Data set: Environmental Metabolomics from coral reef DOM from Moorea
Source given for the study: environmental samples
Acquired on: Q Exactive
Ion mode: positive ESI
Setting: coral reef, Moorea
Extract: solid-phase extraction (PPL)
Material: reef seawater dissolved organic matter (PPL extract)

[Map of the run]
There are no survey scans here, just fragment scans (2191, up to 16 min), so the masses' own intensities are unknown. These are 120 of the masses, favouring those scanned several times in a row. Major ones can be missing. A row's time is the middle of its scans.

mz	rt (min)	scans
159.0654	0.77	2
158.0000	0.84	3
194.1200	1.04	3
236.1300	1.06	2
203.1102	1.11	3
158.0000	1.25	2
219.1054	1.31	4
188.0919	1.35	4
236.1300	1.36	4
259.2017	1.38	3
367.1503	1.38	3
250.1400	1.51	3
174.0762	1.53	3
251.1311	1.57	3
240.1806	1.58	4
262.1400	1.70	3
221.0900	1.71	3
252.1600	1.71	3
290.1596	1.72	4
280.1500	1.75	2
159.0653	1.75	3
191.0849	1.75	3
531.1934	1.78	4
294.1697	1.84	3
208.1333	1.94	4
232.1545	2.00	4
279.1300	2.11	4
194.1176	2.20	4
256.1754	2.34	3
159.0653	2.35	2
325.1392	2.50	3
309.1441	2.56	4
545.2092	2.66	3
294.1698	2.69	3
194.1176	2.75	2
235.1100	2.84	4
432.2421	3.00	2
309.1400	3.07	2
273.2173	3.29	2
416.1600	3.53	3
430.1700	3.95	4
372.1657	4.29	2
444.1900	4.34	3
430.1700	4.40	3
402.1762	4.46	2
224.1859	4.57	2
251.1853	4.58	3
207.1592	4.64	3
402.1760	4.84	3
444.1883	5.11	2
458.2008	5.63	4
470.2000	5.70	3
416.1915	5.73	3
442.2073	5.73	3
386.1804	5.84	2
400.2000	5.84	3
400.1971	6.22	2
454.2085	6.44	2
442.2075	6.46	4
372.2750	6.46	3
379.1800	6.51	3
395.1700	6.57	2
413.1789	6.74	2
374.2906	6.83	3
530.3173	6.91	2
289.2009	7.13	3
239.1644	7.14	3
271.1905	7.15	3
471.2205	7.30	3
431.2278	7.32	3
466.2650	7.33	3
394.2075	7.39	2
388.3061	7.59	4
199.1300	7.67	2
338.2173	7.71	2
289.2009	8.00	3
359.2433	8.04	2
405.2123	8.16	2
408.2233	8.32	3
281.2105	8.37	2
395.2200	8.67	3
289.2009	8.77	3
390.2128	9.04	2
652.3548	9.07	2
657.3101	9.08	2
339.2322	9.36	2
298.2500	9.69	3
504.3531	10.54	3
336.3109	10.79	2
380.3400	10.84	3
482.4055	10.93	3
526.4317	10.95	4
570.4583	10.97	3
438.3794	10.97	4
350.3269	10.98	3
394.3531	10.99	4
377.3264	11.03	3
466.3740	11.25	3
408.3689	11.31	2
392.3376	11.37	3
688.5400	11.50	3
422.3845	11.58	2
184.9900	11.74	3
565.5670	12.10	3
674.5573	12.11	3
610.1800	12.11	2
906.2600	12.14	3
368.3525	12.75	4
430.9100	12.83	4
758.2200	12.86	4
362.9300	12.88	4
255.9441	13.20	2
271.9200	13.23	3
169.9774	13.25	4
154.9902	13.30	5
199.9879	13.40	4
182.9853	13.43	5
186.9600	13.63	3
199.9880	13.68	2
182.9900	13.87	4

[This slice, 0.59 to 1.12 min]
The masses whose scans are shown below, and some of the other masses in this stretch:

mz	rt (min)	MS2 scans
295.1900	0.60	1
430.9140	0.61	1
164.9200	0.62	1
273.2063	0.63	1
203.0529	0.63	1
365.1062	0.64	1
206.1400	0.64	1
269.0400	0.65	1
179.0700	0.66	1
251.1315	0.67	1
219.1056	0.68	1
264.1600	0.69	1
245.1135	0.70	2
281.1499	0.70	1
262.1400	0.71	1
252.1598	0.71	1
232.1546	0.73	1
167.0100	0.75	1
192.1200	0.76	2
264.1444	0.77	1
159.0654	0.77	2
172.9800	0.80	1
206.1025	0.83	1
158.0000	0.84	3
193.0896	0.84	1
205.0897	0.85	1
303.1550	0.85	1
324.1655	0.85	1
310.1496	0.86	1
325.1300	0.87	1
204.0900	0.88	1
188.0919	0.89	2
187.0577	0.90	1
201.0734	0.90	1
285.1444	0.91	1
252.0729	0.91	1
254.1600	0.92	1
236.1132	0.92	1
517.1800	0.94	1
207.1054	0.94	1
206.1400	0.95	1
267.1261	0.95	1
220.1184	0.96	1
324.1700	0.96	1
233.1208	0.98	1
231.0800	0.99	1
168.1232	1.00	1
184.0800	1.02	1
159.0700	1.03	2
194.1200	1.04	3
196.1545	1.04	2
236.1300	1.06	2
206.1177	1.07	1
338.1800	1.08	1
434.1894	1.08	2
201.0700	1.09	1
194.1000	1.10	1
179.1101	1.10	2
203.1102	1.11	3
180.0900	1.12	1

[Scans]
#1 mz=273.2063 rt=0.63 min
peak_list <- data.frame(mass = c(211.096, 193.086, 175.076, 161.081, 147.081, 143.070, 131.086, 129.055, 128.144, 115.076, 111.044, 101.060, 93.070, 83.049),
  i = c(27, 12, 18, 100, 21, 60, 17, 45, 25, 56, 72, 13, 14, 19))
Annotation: Likely formula C15H28O4 ([M+H]+, ion C15H29O4+).
Fragment ions:
83.049 = C5H7O+
93.070 = C7H9+
101.060 = C5H9O2+
111.044 = C6H7O2+
115.076 = C6H11O2+
129.055 = C6H9O3+
131.086 = C10H11+
143.070 = C7H11O3+
147.081 = C10H11O+
161.081 = C7H13O4+

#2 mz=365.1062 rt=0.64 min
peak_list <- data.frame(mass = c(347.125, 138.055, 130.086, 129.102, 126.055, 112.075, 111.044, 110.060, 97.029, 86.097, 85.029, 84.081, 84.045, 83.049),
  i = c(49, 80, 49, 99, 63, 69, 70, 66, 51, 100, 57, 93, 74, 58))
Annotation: Small ions: 138.055 C7H8NO2+, 130.086 C6H12NO2+, 129.102 C6H13N2O+, 126.055 C6H8NO2+, 112.075 C6H10NO+, 111.044 C6H7O2+, 110.060 C6H8NO+, 97.029 C5H5O2+, 86.097 C5H12N+, 85.029 C4H5O2+, 84.081 C5H10N+, 84.045 C4H6NO+, 83.049 C5H7O+. Possible markers: 86.097 (leucine or isoleucine immonium), 84.081 (lysine or pipecolate immonium), 84.045 (glutamate or glutamine fragment). Formula candidates: C18H19ClFN2O3+, score 0.10. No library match.

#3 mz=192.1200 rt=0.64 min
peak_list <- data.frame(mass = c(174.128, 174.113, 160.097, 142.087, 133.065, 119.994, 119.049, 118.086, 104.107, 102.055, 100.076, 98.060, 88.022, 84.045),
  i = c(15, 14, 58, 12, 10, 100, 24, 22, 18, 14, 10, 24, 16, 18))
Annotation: Small ions: 118.086 C5H12NO2+. No formula scored well. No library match.

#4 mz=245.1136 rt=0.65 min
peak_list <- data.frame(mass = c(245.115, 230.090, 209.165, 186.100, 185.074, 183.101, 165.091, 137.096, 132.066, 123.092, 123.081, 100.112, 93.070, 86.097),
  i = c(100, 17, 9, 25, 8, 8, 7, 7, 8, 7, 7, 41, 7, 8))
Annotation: Ion formula probably C10H17N2O5+.
Fragment ions:
86.097 = C5H12N+
93.070 = C7H9+
100.112 = C6H14N+
123.081 = C8H11O+
123.092 = C7H11N2+
132.066 = C5H10NO3+
137.096 = C9H13O+
230.090 = C9H14N2O5+•
245.115 = precursor
Chance of each structure for C10H16N2O5 [M+H]+:
Palythine, COC1=C(N)CC(O)(CO)CC1=NCC(=O)O (0.12)
other (0.88)

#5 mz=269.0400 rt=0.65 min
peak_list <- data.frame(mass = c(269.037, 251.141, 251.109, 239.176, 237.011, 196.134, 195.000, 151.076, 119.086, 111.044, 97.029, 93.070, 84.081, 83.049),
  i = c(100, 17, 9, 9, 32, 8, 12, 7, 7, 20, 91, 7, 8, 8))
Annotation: Ion formula probably C8H15KNaO6+. This ion alone may not settle the call.
Fragment ions:
83.049 = C5H7O+
93.070 = C7H9+
97.029 = C5H5O2+
111.044 = C6H7O2+

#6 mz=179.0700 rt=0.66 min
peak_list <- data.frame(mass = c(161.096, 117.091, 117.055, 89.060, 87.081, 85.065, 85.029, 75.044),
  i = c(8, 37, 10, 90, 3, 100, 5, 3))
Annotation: Small ions: 117.091 C6H13O2+, 85.065 C5H9O+, 85.029 C4H5O2+. No formula scored well. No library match.

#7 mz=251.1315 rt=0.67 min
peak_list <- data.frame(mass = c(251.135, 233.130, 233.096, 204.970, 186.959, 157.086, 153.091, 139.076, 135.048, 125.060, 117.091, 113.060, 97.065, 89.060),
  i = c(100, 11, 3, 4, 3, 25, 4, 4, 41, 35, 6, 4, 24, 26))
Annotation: Formula candidates: C11H23O4S+, score 0.55. If right, neutral C11H22O4S, [M+H]+. Assuming C11H23O4S+: fragment formulas: 157.086 C8H13O3+, 153.091 C9H13O2+, 139.076 C8H11O2+, 135.048 C5H11O2S+, 125.060 C7H9O2+, 117.091 C6H13O2+, 113.060 C6H9O2+, 97.065 C6H9O+, 89.060 C4H9O2+. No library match.

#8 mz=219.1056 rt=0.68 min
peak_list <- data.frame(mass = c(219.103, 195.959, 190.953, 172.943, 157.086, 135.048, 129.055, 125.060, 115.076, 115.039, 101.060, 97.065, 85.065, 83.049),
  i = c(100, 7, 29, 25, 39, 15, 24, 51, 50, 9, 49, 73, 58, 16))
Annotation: Small ions: 157.086 C8H13O3+, 129.055 C6H9O3+, 115.076 C6H11O2+, 115.039 C5H7O3+, 101.060 C5H9O2+, 97.065 C6H9O+, 85.065 C5H9O+, 83.049 C5H7O+. Formula candidates: C10H19O3S+, score 0.40. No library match.

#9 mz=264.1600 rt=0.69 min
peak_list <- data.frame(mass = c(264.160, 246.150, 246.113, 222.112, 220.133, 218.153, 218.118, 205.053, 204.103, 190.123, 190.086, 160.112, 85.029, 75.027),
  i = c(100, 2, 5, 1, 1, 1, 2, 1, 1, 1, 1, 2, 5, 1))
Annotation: Composition C15H22NO3+; not identified further.
Fragment ions:
85.029 = C4H5O2+
160.112 = C11H14N+
190.086 = C11H12NO2+
190.123 = C12H16NO+
218.118 = C13H16NO2+
220.133 = C13H18NO2+
222.112 = C12H16NO3+
264.160 = precursor

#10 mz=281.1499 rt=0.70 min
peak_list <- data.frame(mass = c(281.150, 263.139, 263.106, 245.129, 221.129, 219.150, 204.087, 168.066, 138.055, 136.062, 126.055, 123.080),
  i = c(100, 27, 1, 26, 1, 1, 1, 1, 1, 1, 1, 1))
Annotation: Ion formula probably C14H21N2O4+.
Fragment ions:
126.055 = C6H8NO2+
221.129 = C12H17N2O2+
245.129 = C14H17N2O2+
263.139 = C14H19N2O3+
281.150 = precursor

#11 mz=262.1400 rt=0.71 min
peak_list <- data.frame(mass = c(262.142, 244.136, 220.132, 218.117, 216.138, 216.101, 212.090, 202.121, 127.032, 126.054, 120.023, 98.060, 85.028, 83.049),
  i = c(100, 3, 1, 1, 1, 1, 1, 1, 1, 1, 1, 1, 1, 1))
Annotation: Small ions: 98.060 C5H8NO+, 85.028 C4H5O2+, 83.049 C5H7O+. No formula scored well. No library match.

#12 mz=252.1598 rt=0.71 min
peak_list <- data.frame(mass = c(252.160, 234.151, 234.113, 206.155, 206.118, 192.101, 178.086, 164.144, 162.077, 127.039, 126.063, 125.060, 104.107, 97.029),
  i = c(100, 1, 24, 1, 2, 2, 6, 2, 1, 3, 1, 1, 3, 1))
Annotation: Likely formula C14H21NO3 ([M+H]+, ion C14H22NO3+).

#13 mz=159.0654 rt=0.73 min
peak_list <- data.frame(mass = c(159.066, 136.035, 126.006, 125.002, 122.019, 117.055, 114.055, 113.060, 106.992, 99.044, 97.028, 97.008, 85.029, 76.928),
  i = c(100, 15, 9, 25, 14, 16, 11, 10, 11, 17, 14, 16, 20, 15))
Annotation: Composition C7H11O4+; not identified further. Possibly formed in the source.

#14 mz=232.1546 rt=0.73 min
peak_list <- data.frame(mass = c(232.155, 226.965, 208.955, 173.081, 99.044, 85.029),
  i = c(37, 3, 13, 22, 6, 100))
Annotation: [M+H]+ of CAR 4:0, C11H21NO4 (rule-based lipid annotation).
Fragment ions:
85.029 = C4H5O2+
99.044 = C5H7O2+
173.081 = C8H13O4+
232.155 = precursor

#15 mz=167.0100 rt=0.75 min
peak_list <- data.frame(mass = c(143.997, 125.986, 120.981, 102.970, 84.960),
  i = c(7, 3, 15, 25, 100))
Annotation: Probably not a sample metabolite as such: calcium adduct ion, CaC3H8N2O2Na+.

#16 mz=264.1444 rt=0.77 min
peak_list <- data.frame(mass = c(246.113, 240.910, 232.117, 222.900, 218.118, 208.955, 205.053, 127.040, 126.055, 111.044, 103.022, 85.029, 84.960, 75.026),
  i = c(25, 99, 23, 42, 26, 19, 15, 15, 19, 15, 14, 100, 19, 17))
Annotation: Composition C11H22NO6+; not identified further. This scan alone may not settle the call.

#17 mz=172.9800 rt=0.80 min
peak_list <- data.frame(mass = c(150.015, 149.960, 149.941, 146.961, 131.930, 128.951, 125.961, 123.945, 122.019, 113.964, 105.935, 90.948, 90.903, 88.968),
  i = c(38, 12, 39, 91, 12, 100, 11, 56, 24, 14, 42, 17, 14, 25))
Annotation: Likely inorganic or metal-containing ion.

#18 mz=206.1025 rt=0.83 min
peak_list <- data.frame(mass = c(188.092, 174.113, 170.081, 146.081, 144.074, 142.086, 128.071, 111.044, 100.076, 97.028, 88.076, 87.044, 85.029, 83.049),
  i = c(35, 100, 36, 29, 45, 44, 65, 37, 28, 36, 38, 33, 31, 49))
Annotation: Composition C8H16NO5+; not identified further.
Fragment ions:
83.049 = C5H7O+
85.029 = C4H5O2+
87.044 = C4H7O2+
88.076 = C4H10NO+
97.028 = C5H5O2+
100.076 = C5H10NO+
111.044 = C6H7O2+
128.071 = C6H10NO2+
142.086 = C7H12NO2+
146.081 = C6H12NO3+
170.081 = C8H12NO3+
188.092 = C8H14NO4+

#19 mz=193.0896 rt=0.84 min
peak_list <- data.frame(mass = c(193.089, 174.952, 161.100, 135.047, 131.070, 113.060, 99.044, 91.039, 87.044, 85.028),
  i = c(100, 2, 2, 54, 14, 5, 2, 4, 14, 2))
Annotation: Ion formula probably C8H17O3S+. This scan alone may not settle the call.
Fragment ions:
85.028 = C4H5O2+
87.044 = C4H7O2+
91.039 = C3H7O3+
113.060 = C6H9O2+
131.070 = C6H11O3+
135.047 = C5H11O2S+
193.089 = precursor
Chance of each structure for C8H17O3S [M]+:
COC(=O)CC(O)CC[S+](C)C (in silico) (0.10)
other (0.90)

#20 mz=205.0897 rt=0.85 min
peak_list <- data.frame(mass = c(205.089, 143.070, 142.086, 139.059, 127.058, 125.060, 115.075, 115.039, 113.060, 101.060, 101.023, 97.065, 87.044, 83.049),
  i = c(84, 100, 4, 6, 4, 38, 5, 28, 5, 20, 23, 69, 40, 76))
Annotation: Ion formula probably C9H17O3S+. This scan alone may not settle the call.
Fragment ions:
83.049 = C5H7O+
87.044 = C4H7O2+
97.065 = C6H9O+
101.023 = C4H5O3+
101.060 = C5H9O2+
113.060 = C6H9O2+
115.039 = C5H7O3+
115.075 = C6H11O2+
125.060 = C7H9O2+
139.059 = C8H11S+
143.070 = C7H11O3+
205.089 = precursor

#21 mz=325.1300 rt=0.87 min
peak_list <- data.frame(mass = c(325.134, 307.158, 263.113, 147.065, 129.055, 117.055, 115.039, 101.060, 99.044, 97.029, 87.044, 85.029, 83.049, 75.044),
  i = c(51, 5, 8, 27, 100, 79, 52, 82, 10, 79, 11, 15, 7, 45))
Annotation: Small ions: 147.065 C6H11O4+, 129.055 C6H9O3+, 117.055 C5H9O3+, 115.039 C5H7O3+, 101.060 C5H9O2+, 99.044 C5H7O2+, 97.029 C5H5O2+, 87.044 C4H7O2+, 85.029 C4H5O2+, 83.049 C5H7O+, 75.044 C3H7O2+. No formula scored well. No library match.

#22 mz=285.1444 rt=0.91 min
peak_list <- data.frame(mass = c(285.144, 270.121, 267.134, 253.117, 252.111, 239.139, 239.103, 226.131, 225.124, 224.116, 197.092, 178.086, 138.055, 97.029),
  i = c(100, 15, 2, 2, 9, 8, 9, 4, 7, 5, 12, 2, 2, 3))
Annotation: [M+H]+ of C13H20N2O5, probably Palythene, CC=CNC1=C(OC)C(=NCC(=O)O)CC(O)(CO)C1. Likely class: Carboxylic acids and derivatives.
Fragment ions:
97.029 = C5H5O2+
138.055 = C7H8NO2+
178.086 = C10H12NO2+
197.092 = C9H13N2O3+
224.116 = C11H16N2O3+•
225.124 = C11H17N2O3+ (*N=C1CC(O)(CO)CC(NC=CC)=C1OC)
226.131 = C11H18N2O3+•
239.103 = C11H15N2O4+
239.139 = C12H19N2O3+
252.111 = C12H16N2O4+•
267.134 = C13H19N2O4+
270.121 = C12H18N2O5+•
285.144 = precursor
Chance of each structure for C13H20N2O5 [M+H]+:
Palythene, CC=CNC1=C(OC)C(=NCC(=O)O)CC(O)(CO)C1 (0.75)
other (0.25)

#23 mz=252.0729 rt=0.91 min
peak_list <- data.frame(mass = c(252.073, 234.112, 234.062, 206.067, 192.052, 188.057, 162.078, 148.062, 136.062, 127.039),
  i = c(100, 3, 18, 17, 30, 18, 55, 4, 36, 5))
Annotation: [M+H]+ of C9H9N5O4, probably 2-(9H-purin-6-ylamino)butanedioic acid, O=C(O)CC(Nc1ncnc2[nH]cnc12)C(=O)O. Likely class: Carboxylic acids and derivatives.
Fragment ions:
127.039 = C6H7O3+
136.062 = C5H6N5+ protonated adenine
148.062 = C6H6N5+
162.078 = C7H8N5+
188.057 = C8H6N5O+
192.052 = C7H6N5O2+ (*C(Nc1ncnc2[nH]cnc12)C(=O)O)
206.067 = C8H8N5O2+
234.062 = C9H8N5O3+
252.073 = precursor
Chance of each structure for C9H9N5O4 [M+H]+:
2-(9H-purin-6-ylamino)butanedioic acid, O=C(O)CC(Nc1ncnc2[nH]cnc12)C(=O)O (0.71)
other (0.29)

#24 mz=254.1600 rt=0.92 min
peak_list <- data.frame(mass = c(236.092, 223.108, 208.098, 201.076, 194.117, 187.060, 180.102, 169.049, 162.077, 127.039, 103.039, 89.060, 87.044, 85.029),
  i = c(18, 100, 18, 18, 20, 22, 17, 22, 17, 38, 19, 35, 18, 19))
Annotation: Ion formula probably C10H24NO6+. The call may need more than this one scan.

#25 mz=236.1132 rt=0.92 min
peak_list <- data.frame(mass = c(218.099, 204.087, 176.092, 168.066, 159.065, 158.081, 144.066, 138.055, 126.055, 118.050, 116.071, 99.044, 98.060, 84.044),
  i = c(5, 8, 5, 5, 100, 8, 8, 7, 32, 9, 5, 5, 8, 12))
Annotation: Likely formula C9H17NO6 ([M+H]+, ion C9H18NO6+).
Fragment ions:
84.044 = C4H6NO+
98.060 = C5H8NO+
99.044 = C5H7O2+
116.071 = C5H10NO2+
118.050 = C4H8NO3+
126.055 = C6H8NO2+
138.055 = C7H8NO2+
144.066 = C6H10NO3+
158.081 = C7H12NO3+
159.065 = C7H11O4+
168.066 = C8H10NO3+
176.092 = C7H14NO4+
204.087 = C8H14NO5+

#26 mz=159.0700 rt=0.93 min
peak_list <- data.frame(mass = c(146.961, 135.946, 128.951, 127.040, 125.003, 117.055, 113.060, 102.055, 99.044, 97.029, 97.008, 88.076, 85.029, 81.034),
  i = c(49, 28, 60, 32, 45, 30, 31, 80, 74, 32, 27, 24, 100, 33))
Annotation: Likely inorganic or metal-containing ion. This scan alone may not settle the call.

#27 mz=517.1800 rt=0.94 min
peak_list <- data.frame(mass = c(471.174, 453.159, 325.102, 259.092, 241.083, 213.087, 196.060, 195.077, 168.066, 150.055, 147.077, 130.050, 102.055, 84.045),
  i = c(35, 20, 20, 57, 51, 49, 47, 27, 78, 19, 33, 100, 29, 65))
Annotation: Ion formula probably C20H29N4O12+. Likely class: Carboxylic acids and derivatives.
Fragment ions:
84.045 = C4H6NO+
102.055 = C4H8NO2+
130.050 = C5H8NO3+
147.077 = C5H11N2O3+
150.055 = C8H8NO2+
168.066 = C8H10NO3+
195.077 = C9H11N2O3+
196.060 = C9H10NO4+
213.087 = C9H13N2O4+
241.083 = C10H13N2O5+
259.092 = C10H15N2O6+
325.102 = C14H17N2O7+
453.159 = C16H27N3O12+•
471.174 = C19H27N4O10+

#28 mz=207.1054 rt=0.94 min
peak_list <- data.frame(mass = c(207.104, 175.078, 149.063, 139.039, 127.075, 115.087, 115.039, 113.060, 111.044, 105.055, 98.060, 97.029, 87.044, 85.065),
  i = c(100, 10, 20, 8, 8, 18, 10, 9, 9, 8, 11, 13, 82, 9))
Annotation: Precursor loses CH4O to 175.078. Small ions: 105.055 C4H9O3+, 87.044 C4H7O2+, 85.065 C5H9O+. No formula scored well. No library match.

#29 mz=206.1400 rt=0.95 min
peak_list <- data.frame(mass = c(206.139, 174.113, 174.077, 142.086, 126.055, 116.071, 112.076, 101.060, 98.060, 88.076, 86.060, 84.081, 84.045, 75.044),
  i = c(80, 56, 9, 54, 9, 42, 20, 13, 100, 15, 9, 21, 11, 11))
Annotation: Small ions: 174.113 C8H16NO3+, 116.071 C5H10NO2+, 101.060 C5H9O2+, 88.076 C4H10NO+, 86.060 C4H8NO+, 84.081 C5H10N+, 75.044 C3H7O2+. Possible markers: 84.081 (lysine or pipecolate immonium). No formula scored well. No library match.

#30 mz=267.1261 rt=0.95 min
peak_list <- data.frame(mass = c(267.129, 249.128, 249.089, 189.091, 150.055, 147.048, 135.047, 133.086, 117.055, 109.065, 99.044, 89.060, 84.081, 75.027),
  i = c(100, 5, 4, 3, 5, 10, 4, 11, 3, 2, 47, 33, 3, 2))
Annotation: Small ions: 133.086 C6H13O3+, 117.055 C5H9O3+, 89.060 C4H9O2+, 84.081 C5H10N+. Possible markers: 133.086 (polyethylene glycol unit), 89.060 (polyethylene glycol unit). Formula candidates: C11H23O5S+, score 0.28. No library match.

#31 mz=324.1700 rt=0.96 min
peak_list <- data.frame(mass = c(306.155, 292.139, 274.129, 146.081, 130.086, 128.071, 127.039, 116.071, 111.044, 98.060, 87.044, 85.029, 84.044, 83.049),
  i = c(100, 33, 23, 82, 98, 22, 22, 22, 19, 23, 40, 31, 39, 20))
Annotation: Small ions: 146.081 C6H12NO3+, 130.086 C6H12NO2+, 128.071 C6H10NO2+, 116.071 C5H10NO2+, 111.044 C6H7O2+, 98.060 C5H8NO+, 87.044 C4H7O2+, 85.029 C4H5O2+, 84.044 C4H6NO+, 83.049 C5H7O+. Possible markers: 84.044 (glutamate or glutamine fragment). No formula scored well. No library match.

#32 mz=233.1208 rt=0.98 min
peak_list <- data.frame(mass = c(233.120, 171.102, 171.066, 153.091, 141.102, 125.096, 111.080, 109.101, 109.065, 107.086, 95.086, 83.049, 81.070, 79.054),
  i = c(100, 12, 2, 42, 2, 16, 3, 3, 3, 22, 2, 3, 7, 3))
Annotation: Formula candidates: C11H21O3S+, score 0.81. Assuming C11H21O3S+: assigned ions: 171.102 C9H15O3+, 153.091 C9H13O2+, 125.096 C8H13O+, 111.080 C7H11O+, 109.101 C8H13+, 109.065 C7H9O+, 107.086 C8H11+, 95.086 C7H11+, 83.049 C5H7O+, 81.070 C6H9+, 79.054 C6H7+. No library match.

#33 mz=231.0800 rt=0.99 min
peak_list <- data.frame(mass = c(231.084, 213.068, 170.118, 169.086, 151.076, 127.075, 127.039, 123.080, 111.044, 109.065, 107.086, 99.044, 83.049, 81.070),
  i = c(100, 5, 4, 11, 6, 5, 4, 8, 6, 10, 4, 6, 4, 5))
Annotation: Formula candidates: C9H15N2O3S+, score 0.85. If right, neutral C9H14N2O3S, [M+H]+. Assuming C9H15N2O3S+: assigned ions: 169.086 C9H13O3+, 151.076 C9H11O2+, 127.075 C7H11O2+, 127.039 C6H7O3+, 123.080 C8H11O+, 111.044 C6H7O2+, 109.065 C7H9O+, 107.086 C8H11+, 99.044 C5H7O2+, 83.049 C5H7O+, 81.070 C6H9+. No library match.

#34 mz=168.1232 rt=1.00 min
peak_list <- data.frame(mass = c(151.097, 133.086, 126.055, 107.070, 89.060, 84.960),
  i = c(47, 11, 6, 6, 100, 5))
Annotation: [M+NH4]+ of C6H14O4, probably Triethylene glycol, OCCOCCOCCO. Likely class: Organooxygen compounds.
Fragment ions:
89.060 = C4H9O2+ (*CCOCCO)
107.070 = C4H11O3+ (*OCCOCCO)
133.086 = C6H13O3+
151.097 = C6H15O4+
Chance of each structure for C6H14O4 [M+NH4]+:
Triethylene glycol, OCCOCCOCCO (0.81)
other (0.19)

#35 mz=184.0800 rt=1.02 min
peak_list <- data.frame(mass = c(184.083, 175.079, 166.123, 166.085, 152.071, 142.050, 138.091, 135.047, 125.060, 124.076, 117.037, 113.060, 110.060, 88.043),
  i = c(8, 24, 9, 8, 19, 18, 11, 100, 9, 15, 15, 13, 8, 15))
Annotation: Small ions: 138.091 C8H12NO+, 124.076 C7H10NO+, 110.060 C6H8NO+. No formula scored well. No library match.

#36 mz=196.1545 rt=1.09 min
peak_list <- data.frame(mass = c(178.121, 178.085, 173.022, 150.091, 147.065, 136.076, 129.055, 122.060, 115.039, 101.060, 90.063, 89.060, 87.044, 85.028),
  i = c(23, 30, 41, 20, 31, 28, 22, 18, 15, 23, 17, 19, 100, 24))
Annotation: Ion formula probably C8H22NO4+.

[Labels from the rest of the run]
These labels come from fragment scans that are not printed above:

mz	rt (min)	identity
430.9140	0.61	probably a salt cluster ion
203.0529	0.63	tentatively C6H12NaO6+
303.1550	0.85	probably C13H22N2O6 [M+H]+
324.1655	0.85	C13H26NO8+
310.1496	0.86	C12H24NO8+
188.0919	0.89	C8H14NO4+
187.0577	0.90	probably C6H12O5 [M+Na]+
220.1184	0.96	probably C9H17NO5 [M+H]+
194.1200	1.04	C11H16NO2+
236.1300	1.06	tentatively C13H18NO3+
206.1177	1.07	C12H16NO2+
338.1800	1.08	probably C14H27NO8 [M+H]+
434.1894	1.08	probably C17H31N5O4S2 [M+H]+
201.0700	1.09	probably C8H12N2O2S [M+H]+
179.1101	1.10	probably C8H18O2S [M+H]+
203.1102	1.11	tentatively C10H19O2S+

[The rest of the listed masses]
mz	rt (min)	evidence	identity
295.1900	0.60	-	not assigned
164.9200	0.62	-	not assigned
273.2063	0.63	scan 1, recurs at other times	probably C15H28O4 [M+H]+ (perhaps background, or a peak's tail)
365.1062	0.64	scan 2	not assigned
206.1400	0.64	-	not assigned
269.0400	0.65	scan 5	tentatively C8H15KNaO6+
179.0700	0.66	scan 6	not assigned
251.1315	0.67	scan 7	not assigned
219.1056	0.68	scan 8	not assigned
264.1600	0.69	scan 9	C15H22NO3+
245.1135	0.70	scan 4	tentatively C10H17N2O5+
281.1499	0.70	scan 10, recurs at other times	tentatively C14H21N2O4+ (perhaps background, or a peak's tail)
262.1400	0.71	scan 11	not assigned
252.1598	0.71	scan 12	probably C14H21NO3 [M+H]+
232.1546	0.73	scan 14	CAR 4:0, C11H21NO4 [M+H]+
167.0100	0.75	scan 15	probably a calcium adduct ion
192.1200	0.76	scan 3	not assigned
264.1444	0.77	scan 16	probably C11H22NO6+
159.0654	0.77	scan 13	probably C7H11O4+
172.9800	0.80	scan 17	probably an inorganic or metal-containing ion
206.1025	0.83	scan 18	C8H16NO5+
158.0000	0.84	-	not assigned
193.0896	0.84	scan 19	tentatively C8H17O3S+
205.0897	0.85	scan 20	tentatively C9H17O3S+
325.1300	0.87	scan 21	not assigned
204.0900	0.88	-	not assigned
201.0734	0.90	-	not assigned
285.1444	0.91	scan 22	likely Palythene, C13H20N2O5 [M+H]+
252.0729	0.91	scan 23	likely 2-(9H-purin-6-ylamino)butanedioic acid, C9H9N5O4 [M+H]+
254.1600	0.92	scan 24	tentatively C10H24NO6+
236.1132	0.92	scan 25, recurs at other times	probably C9H17NO6 [M+H]+ (perhaps background, or a peak's tail)
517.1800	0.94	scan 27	tentatively C20H29N4O12+
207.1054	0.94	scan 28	not assigned
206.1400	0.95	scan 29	not assigned
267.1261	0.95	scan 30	not assigned
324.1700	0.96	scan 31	not assigned
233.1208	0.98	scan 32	not assigned
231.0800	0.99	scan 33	not assigned
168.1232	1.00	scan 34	likely Triethylene glycol, C6H14O4 [M+NH4]+, usually a lab contaminant
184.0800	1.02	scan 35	not assigned
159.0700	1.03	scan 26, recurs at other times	probably an inorganic or metal-containing ion (perhaps background, or a peak's tail)
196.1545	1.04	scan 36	tentatively C8H22NO4+
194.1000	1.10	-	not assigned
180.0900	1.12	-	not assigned